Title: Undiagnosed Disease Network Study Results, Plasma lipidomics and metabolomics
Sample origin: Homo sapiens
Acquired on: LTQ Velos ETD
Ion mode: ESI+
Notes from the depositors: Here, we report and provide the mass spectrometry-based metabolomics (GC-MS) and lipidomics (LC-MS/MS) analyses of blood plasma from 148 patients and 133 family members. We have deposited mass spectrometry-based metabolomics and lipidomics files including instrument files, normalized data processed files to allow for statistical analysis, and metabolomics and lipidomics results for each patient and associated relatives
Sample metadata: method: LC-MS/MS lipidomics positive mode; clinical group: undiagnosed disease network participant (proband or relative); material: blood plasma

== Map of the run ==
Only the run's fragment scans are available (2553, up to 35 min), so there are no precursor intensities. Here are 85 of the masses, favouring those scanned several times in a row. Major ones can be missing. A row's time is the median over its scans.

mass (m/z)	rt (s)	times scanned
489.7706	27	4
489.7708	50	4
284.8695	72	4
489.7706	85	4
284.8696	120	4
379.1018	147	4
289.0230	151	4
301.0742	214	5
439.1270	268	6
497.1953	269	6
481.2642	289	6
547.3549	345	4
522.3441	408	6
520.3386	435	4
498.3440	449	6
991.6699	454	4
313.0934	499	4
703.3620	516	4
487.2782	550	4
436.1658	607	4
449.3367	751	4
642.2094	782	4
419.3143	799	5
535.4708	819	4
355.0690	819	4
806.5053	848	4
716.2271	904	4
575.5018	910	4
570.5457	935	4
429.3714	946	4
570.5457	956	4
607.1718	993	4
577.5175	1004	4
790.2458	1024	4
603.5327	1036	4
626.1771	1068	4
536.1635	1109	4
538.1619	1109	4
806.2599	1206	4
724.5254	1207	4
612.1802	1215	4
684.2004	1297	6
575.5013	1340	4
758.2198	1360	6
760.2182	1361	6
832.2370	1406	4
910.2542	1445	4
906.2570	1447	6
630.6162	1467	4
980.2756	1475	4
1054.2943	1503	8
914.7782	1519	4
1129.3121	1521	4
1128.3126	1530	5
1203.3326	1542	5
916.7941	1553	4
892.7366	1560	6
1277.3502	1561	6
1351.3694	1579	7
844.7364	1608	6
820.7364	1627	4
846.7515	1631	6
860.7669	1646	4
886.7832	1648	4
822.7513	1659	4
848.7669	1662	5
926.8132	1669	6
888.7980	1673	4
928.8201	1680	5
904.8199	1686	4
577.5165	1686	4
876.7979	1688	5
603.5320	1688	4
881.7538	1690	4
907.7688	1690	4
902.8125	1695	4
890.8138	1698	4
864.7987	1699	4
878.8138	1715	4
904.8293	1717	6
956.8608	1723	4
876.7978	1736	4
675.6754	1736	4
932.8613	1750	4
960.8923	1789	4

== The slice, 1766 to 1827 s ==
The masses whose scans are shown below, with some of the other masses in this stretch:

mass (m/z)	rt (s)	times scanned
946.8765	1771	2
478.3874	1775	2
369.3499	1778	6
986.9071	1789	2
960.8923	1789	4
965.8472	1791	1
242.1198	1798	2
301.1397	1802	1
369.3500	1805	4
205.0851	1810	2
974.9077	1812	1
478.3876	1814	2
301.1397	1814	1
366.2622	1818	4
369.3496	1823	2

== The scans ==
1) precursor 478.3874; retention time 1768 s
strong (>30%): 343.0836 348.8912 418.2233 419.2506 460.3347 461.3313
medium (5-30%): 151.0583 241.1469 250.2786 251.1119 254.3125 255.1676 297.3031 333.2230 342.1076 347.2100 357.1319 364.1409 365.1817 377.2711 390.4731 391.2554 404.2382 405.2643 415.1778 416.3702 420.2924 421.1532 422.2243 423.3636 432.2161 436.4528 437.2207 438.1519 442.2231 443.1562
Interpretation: Best ion formula, uncertain: C29H52NO4+. Much of the strong signal is not assigned to this ion.

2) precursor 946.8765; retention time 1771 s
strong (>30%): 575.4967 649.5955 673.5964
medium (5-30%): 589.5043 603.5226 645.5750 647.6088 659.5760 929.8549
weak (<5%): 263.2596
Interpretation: Composition C60H116NO6+; not identified further.

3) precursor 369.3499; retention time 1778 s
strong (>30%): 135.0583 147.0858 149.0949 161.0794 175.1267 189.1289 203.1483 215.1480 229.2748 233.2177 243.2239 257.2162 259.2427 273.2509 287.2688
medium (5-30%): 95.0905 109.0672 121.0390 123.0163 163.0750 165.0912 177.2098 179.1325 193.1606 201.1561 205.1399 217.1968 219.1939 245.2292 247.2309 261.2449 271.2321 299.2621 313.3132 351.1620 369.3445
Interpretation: Composition C27H45+; not identified further. This scan alone may not settle the call. Much of the strong signal is not assigned to this ion.

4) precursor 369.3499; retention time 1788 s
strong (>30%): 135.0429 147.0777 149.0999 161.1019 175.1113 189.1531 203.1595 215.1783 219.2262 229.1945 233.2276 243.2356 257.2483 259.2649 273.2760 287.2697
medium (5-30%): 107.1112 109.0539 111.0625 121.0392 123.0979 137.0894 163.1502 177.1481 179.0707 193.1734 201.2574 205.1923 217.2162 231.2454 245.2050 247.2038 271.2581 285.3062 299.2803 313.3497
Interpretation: Best ion formula, uncertain: C27H45+. This scan alone may not settle the call. Much of the strong signal is not assigned to this ion.

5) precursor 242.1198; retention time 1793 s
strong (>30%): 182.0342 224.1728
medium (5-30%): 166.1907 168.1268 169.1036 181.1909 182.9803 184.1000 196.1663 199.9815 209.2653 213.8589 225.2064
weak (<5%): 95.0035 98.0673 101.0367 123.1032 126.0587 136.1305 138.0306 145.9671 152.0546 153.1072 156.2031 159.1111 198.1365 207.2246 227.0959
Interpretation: Best ion formula, uncertain: C12H20NO2S+. This scan alone may not settle the call. Much of the strong signal is not assigned to this ion.

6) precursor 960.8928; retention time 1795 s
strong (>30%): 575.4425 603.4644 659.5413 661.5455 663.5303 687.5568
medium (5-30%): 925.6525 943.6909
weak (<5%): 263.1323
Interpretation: Best ion formula, uncertain: C61H118NO6+. Much of the strong signal is not assigned to this ion.

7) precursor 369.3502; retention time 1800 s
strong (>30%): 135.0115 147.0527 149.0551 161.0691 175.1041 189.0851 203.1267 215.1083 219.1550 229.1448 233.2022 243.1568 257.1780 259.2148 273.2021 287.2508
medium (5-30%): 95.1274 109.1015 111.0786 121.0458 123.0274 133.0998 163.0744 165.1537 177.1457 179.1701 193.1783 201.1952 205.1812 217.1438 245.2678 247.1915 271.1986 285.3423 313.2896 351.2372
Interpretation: Composition C27H45+; not identified further. This scan alone may not settle the call. Much of the strong signal is not assigned to this ion.

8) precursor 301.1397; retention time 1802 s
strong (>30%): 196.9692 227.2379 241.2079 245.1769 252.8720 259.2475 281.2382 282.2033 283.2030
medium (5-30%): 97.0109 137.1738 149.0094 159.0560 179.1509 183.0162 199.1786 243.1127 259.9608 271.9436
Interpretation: Best ion formula, uncertain: C16H22NaO4+. This scan alone may not settle the call.

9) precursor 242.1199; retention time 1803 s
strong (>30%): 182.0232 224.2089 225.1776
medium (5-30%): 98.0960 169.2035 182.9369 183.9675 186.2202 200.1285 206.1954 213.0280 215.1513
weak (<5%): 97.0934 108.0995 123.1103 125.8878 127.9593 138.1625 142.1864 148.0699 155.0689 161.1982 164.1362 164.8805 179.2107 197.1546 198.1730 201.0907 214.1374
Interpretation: Best ion formula, uncertain: C12H20NO2S+. This scan alone may not settle the call. Much of the strong signal is not assigned to this ion.

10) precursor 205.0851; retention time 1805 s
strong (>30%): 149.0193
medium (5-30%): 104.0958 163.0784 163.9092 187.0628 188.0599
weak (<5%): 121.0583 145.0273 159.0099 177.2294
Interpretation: Best ion formula, uncertain: C12H13O3+. This scan alone may not settle the call. Much of the strong signal is not assigned to this ion.

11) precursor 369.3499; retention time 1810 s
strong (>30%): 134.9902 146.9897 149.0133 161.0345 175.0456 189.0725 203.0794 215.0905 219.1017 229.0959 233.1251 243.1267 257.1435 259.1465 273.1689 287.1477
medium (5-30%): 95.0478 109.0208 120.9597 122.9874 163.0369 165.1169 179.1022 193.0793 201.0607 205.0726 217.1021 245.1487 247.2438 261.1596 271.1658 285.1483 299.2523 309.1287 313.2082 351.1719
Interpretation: Composition C27H45+; not identified further. This scan alone may not settle the call. Much of the strong signal is not assigned to this ion.

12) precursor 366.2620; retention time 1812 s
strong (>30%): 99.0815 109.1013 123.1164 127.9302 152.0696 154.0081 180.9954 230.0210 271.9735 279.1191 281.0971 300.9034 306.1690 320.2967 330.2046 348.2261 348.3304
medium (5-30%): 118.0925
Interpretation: Best ion formula, uncertain: C21H36NO4+. This scan alone may not settle the call.

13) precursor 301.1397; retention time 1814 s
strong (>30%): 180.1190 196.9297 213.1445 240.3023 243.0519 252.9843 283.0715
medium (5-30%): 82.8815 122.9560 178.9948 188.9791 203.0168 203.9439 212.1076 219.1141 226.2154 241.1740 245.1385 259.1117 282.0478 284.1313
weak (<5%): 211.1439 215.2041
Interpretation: Best ion formula, uncertain: C16H22NaO4+. This scan alone may not settle the call.

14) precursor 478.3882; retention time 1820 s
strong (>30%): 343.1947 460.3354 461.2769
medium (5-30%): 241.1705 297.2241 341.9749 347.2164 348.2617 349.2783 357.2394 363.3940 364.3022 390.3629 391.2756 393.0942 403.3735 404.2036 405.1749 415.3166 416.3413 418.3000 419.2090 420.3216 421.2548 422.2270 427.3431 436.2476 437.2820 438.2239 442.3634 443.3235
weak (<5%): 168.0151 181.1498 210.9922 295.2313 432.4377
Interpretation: Best ion formula, uncertain: C29H52NO4+. This scan alone may not settle the call. Much of the strong signal is not assigned to this ion.

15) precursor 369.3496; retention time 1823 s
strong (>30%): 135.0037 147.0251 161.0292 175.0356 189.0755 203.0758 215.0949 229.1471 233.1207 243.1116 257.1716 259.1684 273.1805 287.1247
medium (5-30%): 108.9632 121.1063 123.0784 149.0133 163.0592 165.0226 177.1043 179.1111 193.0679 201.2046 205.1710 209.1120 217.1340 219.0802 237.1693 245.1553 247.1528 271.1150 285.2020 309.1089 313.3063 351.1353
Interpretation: Composition C27H45+; not identified further. This scan alone may not settle the call. Much of the strong signal is not assigned to this ion.

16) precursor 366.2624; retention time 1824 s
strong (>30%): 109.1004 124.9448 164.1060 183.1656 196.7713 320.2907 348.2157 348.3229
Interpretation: Best ion formula, uncertain: C21H36NO4+. This scan alone may not settle the call.

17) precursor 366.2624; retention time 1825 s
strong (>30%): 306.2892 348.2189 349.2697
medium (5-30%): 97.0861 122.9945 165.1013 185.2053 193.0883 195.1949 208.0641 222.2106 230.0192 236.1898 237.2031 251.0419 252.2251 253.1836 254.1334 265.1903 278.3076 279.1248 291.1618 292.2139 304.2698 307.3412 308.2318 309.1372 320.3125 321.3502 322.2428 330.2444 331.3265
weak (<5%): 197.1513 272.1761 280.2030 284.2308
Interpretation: Best ion formula, uncertain: C21H36NO4+. This scan alone may not settle the call. Much of the strong signal is not assigned to this ion.

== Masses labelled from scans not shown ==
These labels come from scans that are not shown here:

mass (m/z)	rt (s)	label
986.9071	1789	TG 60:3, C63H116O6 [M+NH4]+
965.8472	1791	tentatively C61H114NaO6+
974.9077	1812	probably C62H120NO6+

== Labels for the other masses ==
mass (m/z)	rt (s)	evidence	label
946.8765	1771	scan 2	probably C60H116NO6+
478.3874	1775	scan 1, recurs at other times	tentatively C29H52NO4+ (the spectrum may be mixed) (perhaps background, or a peak's tail)
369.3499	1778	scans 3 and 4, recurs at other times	probably C27H45+ (the spectrum may be mixed) (perhaps background, or a peak's tail)
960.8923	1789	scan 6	tentatively C61H118NO6+ (the spectrum may be mixed)
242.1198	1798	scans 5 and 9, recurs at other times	tentatively C12H20NO2S+ (the spectrum may be mixed) (perhaps background, or a peak's tail)
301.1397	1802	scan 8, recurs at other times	tentatively C16H22NaO4+ (perhaps background, or a peak's tail)
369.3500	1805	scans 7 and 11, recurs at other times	probably C27H45+ (the spectrum may be mixed) (perhaps background, or a peak's tail)
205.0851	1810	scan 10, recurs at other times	tentatively C12H13O3+ (the spectrum may be mixed) (perhaps background, or a peak's tail)
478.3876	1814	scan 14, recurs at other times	tentatively C29H52NO4+ (the spectrum may be mixed) (perhaps background, or a peak's tail)
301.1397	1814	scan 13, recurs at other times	tentatively C16H22NaO4+ (perhaps background, or a peak's tail)
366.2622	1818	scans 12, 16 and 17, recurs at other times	tentatively C21H36NO4+ (perhaps background, or a peak's tail)
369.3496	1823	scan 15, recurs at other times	probably C27H45+ (the spectrum may be mixed) (perhaps background, or a peak's tail)